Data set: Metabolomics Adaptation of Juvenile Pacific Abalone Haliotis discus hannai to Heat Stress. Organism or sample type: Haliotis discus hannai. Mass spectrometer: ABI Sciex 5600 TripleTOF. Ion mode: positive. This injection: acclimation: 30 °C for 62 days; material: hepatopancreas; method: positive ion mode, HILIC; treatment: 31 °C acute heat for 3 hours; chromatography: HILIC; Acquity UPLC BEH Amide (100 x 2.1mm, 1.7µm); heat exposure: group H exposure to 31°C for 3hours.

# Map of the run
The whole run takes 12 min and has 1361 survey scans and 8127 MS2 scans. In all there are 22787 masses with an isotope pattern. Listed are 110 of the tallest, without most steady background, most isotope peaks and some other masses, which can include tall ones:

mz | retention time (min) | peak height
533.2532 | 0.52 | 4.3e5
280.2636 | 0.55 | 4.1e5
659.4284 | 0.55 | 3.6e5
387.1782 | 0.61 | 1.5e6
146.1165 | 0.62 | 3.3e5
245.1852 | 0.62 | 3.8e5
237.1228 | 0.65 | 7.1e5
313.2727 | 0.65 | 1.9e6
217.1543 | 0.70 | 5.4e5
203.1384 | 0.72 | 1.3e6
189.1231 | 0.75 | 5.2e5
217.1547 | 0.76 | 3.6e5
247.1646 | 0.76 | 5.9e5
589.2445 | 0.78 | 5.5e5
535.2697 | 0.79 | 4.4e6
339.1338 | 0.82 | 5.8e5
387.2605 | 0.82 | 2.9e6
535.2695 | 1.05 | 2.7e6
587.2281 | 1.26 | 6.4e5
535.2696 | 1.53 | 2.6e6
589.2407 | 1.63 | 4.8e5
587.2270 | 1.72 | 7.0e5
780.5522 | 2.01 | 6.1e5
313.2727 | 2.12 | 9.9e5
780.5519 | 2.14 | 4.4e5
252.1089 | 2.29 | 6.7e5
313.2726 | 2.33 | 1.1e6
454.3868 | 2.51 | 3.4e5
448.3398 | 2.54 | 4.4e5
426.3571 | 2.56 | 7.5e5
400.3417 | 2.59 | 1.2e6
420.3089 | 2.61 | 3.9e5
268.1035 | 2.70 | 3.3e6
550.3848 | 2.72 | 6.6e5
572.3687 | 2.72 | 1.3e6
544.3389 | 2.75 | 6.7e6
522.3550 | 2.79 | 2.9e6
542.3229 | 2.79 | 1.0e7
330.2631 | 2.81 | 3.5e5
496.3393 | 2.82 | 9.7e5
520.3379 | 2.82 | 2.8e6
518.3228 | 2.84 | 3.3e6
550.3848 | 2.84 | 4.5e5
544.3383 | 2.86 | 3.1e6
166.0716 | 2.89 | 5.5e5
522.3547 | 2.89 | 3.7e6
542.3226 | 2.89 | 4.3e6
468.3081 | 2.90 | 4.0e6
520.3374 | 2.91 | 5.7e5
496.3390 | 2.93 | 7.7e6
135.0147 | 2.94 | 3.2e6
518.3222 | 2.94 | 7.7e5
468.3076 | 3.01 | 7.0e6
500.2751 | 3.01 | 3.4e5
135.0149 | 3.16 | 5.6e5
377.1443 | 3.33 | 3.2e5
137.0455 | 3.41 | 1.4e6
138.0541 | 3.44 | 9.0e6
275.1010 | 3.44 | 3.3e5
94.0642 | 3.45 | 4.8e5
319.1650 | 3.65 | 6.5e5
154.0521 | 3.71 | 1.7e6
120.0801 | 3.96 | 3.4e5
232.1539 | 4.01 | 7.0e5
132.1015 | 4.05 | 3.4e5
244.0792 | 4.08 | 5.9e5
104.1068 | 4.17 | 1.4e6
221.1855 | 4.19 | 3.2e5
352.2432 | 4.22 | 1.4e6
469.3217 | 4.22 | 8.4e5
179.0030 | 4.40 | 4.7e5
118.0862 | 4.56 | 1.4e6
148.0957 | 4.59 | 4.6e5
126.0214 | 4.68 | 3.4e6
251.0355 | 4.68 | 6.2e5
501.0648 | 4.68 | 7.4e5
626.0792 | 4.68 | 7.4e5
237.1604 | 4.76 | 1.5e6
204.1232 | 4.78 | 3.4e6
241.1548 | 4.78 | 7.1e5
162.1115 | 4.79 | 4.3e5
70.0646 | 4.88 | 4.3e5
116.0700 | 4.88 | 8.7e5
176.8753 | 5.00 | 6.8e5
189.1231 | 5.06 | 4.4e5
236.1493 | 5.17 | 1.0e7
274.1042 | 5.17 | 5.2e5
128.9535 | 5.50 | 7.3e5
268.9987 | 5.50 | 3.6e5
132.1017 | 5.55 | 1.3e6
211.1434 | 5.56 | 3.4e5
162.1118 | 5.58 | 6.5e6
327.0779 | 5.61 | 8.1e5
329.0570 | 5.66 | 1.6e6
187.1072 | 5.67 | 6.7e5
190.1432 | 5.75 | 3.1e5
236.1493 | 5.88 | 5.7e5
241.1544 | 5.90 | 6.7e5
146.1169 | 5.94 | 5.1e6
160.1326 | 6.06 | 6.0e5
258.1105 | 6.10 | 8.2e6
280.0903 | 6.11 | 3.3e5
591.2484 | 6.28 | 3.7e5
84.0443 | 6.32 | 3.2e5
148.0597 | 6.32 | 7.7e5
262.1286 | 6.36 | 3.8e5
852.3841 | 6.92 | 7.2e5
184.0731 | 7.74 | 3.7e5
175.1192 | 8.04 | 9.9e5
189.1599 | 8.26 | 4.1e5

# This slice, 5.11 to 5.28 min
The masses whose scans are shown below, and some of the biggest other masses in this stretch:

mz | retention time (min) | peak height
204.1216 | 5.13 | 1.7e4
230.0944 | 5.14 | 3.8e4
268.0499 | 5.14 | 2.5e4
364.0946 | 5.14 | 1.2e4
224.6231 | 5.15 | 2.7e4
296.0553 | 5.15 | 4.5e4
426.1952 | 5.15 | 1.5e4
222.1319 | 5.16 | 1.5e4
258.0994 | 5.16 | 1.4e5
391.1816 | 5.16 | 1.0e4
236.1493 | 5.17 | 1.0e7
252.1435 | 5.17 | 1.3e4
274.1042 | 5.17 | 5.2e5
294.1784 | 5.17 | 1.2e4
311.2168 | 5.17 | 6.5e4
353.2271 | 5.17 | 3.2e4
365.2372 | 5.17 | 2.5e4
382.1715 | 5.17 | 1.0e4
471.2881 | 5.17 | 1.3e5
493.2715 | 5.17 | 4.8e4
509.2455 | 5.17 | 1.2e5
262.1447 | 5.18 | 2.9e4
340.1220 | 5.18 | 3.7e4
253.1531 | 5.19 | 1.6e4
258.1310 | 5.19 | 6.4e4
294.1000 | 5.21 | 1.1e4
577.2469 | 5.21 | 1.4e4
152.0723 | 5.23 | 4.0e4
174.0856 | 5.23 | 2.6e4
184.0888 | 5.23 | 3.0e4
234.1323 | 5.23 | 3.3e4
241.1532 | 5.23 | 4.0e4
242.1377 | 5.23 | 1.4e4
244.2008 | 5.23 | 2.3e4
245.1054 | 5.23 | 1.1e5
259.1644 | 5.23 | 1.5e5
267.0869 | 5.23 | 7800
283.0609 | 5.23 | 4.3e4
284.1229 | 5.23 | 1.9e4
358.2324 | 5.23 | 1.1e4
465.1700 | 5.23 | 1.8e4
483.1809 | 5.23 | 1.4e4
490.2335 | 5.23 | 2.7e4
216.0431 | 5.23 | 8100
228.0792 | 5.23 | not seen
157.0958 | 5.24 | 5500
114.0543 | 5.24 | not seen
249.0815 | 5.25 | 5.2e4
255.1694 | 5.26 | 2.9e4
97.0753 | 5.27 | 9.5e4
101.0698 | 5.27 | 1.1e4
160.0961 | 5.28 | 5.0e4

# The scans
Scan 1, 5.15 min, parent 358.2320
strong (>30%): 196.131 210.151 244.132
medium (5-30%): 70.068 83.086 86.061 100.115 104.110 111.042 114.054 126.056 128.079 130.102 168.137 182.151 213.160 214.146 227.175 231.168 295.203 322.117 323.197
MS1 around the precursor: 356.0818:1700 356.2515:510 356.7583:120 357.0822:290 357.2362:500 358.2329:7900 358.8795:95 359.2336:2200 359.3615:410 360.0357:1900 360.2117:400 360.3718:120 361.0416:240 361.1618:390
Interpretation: Ion C17H32N3O5+, likely [M+H]+ of C17H31N3O5; structure open. Confidence 0.87.
Assigned peaks: 323.197 C17H27N2O4+ loss of H2O + NH3; 295.203 C16H27N2O3+ loss of CH5NO2; 244.132 C10H18N3O4+; 214.146 C11H20NO3+; 213.160 C11H21N2O2+; 210.151 C12H20NO2+; 196.131 C6H18N3O4+; 126.056 C6H8NO2+; 114.054 C5H8NO2+; 86.061 C4H8NO+; 83.086 C6H11+

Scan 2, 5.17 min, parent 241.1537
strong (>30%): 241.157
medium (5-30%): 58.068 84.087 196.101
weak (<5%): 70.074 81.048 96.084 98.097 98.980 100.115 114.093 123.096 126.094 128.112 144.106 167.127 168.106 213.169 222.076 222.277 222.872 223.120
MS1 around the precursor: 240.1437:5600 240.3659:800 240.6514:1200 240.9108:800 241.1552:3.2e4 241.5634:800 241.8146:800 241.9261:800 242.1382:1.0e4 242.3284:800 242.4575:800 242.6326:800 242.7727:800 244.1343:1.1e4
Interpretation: Composition C12H21N2O3+; not identified further. This ion alone may not settle the call.

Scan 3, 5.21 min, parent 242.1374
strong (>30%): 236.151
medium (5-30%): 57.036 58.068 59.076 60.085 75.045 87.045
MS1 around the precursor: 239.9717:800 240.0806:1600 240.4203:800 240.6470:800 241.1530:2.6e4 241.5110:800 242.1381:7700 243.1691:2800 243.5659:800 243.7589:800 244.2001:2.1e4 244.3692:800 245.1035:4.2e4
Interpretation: Composition C12H20NO4+; not identified further. This ion alone may not settle the call. Some main peaks are unassigned, so the spectrum may be mixed.

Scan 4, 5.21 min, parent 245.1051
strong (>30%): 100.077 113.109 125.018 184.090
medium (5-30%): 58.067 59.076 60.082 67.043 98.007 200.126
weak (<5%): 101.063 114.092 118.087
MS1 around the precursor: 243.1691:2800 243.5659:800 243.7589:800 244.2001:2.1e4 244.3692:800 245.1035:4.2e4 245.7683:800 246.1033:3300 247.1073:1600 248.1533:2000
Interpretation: Composition C9H17N4O2S+; not identified further. Confidence 0.95.
Assigned peaks: 184.090 C8H14N3S+ loss of CH3NO2; 125.018 C5H5N2S+; 118.087 C5H12NO2+; 113.109 C6H13N2+; 100.077 C5H10NO+; 98.007 C4H4NS+; 60.082 C3H10N+; 58.067 C3H8N+

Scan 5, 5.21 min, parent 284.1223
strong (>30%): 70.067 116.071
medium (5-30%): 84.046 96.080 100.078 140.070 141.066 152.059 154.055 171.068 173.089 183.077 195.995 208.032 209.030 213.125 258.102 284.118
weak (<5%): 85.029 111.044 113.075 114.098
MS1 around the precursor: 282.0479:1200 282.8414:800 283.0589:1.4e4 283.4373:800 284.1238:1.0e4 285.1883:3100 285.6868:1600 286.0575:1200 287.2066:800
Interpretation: Ion C12H18N3O5+, likely [M+H]+ of C12H17N3O5; structure open. Confidence 0.83.
Possible structures (probability): O=C1CCC(C(=O)NCC(=O)N2CCCC2C(=O)O)N1 as [M+H]+ (52%); Glu-Gly-Pro, NC(CCC(=O)O)C(=O)NCC(=O)N1CCCC1C(=O)O as [M+H-H2O]+ (4%); none of these (44%)
Assigned peaks: 213.125 C10H17N2O3+ loss of C2HNO2; 183.077 C8H11N2O3+; 141.066 C6H9N2O2+; 116.071 C5H10NO2+; 111.044 C6H7O2+; 96.080 C6H10N+; 85.029 C4H5O2+; 84.046 C4H6NO+; 70.067 C4H8N+

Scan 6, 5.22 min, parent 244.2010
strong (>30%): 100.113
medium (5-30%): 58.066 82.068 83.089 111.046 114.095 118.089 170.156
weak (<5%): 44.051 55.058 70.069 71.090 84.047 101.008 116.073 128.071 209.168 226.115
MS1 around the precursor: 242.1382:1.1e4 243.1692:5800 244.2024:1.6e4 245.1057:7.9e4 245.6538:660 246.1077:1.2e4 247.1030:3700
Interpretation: Best ion formula, uncertain: C12H26N3O2+. This ion alone may not settle the call. Confidence 0.89.
Assigned peaks: 170.156 C10H20NO+ loss of C2H6N2O; 116.073 C5H10NO2+; 111.046 C6H7O2+; 100.113 C6H14N+; 58.066 C3H8N+

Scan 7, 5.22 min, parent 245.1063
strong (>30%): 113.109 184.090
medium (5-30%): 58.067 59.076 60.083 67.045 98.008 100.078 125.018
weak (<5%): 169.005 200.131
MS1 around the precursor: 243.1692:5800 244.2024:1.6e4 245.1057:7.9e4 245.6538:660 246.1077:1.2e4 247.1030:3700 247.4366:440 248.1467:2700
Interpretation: Composition C9H17N4O2S+; not identified further. Confidence 0.95.
Assigned peaks: 184.090 C8H14N3S+ loss of CH3NO2; 125.018 C5H5N2S+; 113.109 C6H13N2+; 58.067 C3H8N+

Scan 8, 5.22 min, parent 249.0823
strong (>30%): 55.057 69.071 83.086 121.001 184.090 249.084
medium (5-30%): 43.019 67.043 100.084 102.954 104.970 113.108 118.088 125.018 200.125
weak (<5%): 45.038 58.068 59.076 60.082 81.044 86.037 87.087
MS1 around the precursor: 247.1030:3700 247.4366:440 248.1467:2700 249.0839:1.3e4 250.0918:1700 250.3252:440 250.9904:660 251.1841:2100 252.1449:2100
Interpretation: Low-mass fragments fit 69.071 C5H9+, 43.019 C2H3O+.

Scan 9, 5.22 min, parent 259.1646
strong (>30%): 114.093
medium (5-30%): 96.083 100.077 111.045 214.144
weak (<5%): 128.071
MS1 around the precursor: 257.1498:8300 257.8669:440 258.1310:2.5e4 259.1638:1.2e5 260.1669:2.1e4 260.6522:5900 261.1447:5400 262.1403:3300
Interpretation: Level 3: related to the [M+H]+ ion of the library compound, CCCC(=O)NCCCCCC(=O)O, with +C2H3NO (+57.0215 Da). Ion C12H23N2O4+, neutral C12H22N2O4. The link is tentative.
Assigned peaks: 128.071 C6H10NO2+; 114.093 C6H12NO+; 100.077 C5H10NO+; 96.083 C6H10N+

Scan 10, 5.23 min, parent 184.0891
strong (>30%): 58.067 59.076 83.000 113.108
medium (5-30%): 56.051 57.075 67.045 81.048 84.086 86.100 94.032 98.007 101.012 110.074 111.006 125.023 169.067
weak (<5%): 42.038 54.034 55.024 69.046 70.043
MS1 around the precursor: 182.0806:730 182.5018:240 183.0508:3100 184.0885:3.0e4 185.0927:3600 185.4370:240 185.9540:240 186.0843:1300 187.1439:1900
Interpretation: Comes out with scan 4, whose fragments include this mass, so it may be a piece broken off in the ion source. Going by this scan only: Low-mass fragments fit 58.067 C3H8N+, 56.051 C3H6N+.

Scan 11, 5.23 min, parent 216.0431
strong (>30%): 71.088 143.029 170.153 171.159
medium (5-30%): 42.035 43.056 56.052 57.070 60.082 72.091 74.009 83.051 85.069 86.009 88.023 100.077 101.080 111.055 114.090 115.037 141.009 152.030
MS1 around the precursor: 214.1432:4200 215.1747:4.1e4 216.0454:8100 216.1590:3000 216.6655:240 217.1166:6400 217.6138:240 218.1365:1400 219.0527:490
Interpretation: Losses from the precursor: CH2O2 + H2O to 152.030. Low-mass fragments fit 57.070 C4H9+, 42.035 C2H4N+.

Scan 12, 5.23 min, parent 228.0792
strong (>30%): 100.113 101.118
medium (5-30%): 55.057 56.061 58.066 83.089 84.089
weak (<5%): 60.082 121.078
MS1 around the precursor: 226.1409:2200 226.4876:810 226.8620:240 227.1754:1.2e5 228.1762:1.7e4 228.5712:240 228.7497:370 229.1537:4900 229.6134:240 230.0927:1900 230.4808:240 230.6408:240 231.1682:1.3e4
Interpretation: Best ion formula, uncertain: C9H14N3O2S+. This ion alone may not settle the call. Confidence 0.89.
Assigned peaks: 121.078 C7H9N2+; 100.113 C6H14N+; 60.082 C3H10N+; 58.066 C3H8N+

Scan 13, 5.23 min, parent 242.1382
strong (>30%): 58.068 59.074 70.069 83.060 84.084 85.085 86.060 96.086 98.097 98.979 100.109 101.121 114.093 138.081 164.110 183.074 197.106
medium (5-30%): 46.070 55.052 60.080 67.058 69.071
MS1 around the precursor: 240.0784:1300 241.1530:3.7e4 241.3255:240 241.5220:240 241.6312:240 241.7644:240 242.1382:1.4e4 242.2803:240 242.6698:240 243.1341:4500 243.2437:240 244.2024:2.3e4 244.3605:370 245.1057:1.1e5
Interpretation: Composition C12H20NO4+; not identified further. This ion alone may not settle the call.

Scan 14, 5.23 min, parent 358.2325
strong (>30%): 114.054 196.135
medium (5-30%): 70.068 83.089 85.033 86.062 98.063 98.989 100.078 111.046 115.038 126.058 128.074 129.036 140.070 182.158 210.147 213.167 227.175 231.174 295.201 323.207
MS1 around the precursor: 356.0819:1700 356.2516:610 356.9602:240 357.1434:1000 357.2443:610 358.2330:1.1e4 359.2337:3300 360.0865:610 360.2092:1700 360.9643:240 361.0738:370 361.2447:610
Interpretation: Ion C17H32N3O5+, likely [M+H]+ of C17H31N3O5; structure open. This scan alone may not settle the call. Confidence 0.88.
Assigned peaks: 213.167 C16H21+; 210.147 C7H20N3O4+; 196.135 C11H18NO2+; 114.054 C5H8NO2+; 111.046 C6H7O2+; 86.062 C4H8NO+

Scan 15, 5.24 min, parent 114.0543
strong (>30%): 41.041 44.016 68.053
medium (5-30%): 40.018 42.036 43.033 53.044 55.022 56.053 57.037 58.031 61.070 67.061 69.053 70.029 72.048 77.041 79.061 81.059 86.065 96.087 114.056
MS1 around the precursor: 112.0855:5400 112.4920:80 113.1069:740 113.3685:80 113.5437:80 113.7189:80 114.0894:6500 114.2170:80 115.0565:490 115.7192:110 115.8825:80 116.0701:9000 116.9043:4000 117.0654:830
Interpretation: Best ion formula, uncertain: C5H8NO2+. May be an in-source fragment. Some main peaks are unassigned, so the spectrum may be mixed.

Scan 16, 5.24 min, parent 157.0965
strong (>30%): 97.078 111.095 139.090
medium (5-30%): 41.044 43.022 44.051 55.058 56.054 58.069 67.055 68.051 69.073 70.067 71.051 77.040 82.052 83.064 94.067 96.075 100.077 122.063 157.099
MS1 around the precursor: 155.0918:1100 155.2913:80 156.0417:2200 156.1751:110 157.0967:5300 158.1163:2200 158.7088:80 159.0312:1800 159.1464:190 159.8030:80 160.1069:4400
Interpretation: Best ion formula, uncertain: C7H13N2O2+.

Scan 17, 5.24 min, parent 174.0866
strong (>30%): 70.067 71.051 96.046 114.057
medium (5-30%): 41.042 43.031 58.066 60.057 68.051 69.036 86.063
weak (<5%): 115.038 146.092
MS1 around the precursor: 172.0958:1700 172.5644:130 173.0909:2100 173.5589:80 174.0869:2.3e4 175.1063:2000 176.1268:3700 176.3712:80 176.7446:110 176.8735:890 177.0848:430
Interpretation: Ion C6H12N3O3+, likely [M+H]+ of C6H11N3O3; structure open. Confidence 0.85. Class: Carboxylic acids and derivatives.
Possible structures for C6H11N3O3 [M+H]+ (probability): 2-oxoarginine, N=C(N)NCCCC(=O)C(=O)O (45%); 5-(hydrazinylmethylideneamino)-2-oxopentanoic acid, NN=CNCCCC(=O)C(=O)O (4%); none of these (51%)
Assigned peaks: 114.057 C5H8NO2+ loss of CH4N2O; 96.046 C5H6NO+ loss of CH6N2O2; 71.051 C4H7O+; 70.067 C4H8N+; 68.051 C4H6N+; 58.066 C3H8N+

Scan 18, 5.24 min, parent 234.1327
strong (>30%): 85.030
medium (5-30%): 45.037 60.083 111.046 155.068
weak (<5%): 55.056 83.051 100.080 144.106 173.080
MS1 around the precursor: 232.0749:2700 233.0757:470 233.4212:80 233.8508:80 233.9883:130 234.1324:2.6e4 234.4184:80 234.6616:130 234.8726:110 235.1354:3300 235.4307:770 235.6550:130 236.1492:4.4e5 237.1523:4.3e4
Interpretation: Composition C10H20NO5+; not identified further. Confidence 0.95.
Assigned peaks: 111.046 C6H7O2+; 85.030 C4H5O2+; 55.056 C4H7+

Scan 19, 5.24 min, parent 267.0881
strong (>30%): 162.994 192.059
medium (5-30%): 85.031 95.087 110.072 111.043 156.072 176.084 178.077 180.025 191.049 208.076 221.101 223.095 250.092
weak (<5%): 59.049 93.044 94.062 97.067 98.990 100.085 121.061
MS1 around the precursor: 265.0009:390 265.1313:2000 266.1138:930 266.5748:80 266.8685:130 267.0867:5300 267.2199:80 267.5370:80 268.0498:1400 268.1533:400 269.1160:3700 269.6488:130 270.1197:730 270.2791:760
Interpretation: Elutes with scan 4, and the two masses fit one molecule, C9H16N4O2S, as [M+H]+ there and [M+Na]+ here. That would make the ion C9H16N4NaO2S+.
Assigned peaks: 221.101 C8H14N4NaO2+ loss of CH2S; 192.059 C7H11N3NaS+ loss of C2H5NO2; 180.025 C7H6N3OS+; 176.084 C9H10N3O+; 162.994 C5H4N2NaOS+; 111.043 C4H8NaO2+; 110.072 C5H8N3+; 95.087 C7H11+

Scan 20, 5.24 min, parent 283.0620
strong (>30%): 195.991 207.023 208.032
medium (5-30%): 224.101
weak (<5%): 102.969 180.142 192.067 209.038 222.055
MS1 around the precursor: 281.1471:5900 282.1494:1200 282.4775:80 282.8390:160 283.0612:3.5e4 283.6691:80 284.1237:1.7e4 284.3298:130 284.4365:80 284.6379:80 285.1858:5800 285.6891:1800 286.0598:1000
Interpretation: Elutes with scan 4, and together they fit one molecule, C9H16N4O2S, as [M+H]+ there and [M+K]+ here. That would make the ion C9H16KN4O2S+.
Assigned peaks: 208.032 C7H11KN3S+ loss of C2H5NO2; 102.969 C3KN2+

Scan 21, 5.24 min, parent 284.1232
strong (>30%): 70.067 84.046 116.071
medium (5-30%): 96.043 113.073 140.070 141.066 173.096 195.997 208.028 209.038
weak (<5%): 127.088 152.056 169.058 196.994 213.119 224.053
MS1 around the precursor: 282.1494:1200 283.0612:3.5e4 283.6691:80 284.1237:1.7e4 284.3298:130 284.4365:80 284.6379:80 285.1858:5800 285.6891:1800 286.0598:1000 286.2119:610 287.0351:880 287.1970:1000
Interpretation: Ion C12H18N3O5+, likely [M+H]+ of C12H17N3O5; structure open. Confidence 0.85.
Possible structures (probability): O=C1CCC(C(=O)NCC(=O)N2CCCC2C(=O)O)N1 as [M+H]+ (52%); Glu-Gly-Pro, NC(CCC(=O)O)C(=O)NCC(=O)N1CCCC1C(=O)O as [M+H-H2O]+ (4%); none of these (44%)
Assigned peaks: 152.056 C4H10NO5+; 141.066 C6H9N2O2+; 127.088 C6H11N2O+; 116.071 C5H10NO2+; 84.046 C4H6NO+; 70.067 C4H8N+

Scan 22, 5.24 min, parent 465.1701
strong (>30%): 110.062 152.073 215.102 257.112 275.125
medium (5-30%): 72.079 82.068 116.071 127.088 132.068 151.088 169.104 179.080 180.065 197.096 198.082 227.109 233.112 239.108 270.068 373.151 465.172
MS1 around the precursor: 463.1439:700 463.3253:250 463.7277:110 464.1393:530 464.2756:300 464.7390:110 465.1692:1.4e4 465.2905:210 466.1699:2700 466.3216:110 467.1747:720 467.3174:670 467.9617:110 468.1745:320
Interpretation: Low-mass fragments fit 116.071 C5H10NO2+.

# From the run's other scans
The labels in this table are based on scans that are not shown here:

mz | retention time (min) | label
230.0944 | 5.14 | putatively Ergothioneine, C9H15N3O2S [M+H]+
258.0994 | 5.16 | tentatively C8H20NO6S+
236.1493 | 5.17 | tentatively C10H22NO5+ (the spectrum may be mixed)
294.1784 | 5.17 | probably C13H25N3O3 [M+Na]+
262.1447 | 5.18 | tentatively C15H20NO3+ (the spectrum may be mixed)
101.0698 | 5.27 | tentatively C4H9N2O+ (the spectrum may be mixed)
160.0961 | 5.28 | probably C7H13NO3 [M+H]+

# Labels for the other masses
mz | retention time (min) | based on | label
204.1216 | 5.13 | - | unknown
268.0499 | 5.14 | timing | probably [M+K]+ of the molecule that gives 230.0944 (putatively Ergothioneine)
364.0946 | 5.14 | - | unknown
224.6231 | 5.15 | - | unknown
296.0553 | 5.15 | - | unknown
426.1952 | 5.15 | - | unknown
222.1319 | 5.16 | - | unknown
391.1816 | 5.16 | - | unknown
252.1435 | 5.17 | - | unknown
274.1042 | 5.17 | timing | probably [M+K]+ of the molecule that gives 236.1493 (tentatively C10H21NO5)
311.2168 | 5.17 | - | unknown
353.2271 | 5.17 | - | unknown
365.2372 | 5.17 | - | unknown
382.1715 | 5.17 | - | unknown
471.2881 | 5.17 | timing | probably [2M+H]+ of the molecule that gives 236.1493 (tentatively C10H21NO5)
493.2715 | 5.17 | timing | probably [2M+Na]+ of the molecule that gives 236.1493 (tentatively C10H21NO5)
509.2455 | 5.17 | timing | probably [2M+K]+ of the molecule that gives 236.1493 (tentatively C10H21NO5)
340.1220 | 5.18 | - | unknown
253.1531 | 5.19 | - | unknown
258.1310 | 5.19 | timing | probably [M+Na]+ of the molecule that gives 236.1493 (tentatively C10H21NO5)
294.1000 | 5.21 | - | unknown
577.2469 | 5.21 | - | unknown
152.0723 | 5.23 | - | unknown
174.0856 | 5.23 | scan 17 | probably C6H11N3O3 [M+H]+
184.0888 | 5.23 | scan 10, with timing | probably an in-source fragment of the molecule that gives 245.1054 (C9H16N4O2S)
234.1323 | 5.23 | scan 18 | C10H20NO5+
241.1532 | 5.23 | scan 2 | probably C12H21N2O3+
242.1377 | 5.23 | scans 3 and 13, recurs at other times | probably C12H20NO4+ (the spectrum may be mixed) (perhaps background, or a peak's tail)
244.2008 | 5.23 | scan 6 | tentatively C12H26N3O2+
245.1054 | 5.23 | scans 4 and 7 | C9H17N4O2S+, which with 267.0869, 283.0609 and 184.0888 fits [M+H]+ of C9H16N4O2S
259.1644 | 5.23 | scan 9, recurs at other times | probably C12H22N2O4 [M+H]+ (perhaps background, or a peak's tail)
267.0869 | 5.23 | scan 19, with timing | probably [M+Na]+ of the molecule that gives 245.1054 (C9H16N4O2S)
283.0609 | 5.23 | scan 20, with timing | probably [M+K]+ of the molecule that gives 245.1054 (C9H16N4O2S)
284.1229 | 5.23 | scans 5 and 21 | probably C12H17N3O5 [M+H]+
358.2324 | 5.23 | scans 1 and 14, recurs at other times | probably C17H31N3O5 [M+H]+ (perhaps background, or a peak's tail)
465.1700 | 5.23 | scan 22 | unknown
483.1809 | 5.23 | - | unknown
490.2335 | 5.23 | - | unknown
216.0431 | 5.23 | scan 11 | unknown
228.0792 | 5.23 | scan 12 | tentatively C9H14N3O2S+ (not in the survey scan, so doubtful)
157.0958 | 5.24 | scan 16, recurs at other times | tentatively C7H13N2O2+ (perhaps background, or a peak's tail)
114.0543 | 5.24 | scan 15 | tentatively C5H8NO2+ (the spectrum may be mixed) (not in the survey scan, so doubtful)
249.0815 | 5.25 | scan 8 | unknown
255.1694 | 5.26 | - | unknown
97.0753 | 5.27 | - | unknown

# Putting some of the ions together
- At 5.14 min, 2 masses probably come from one molecule, putatively Ergothioneine (C9H15N3O2S): 230.0944 [M+H]+ and 268.0499 [M+K]+.
- At 5.17 min, 6 masses probably come from one molecule, C10H21NO5: 236.1493 [M+H]+, 258.1310 [M+Na]+, 274.1042 [M+K]+, 471.2881 [2M+H]+, 493.2715 [2M+Na]+ and 509.2455 [2M+K]+.
- At 5.23 min, 4 masses probably come from one molecule, C9H16N4O2S: 245.1054 [M+H]+, 267.0869 [M+Na]+, 283.0609 [M+K]+ and 184.0888 fragment.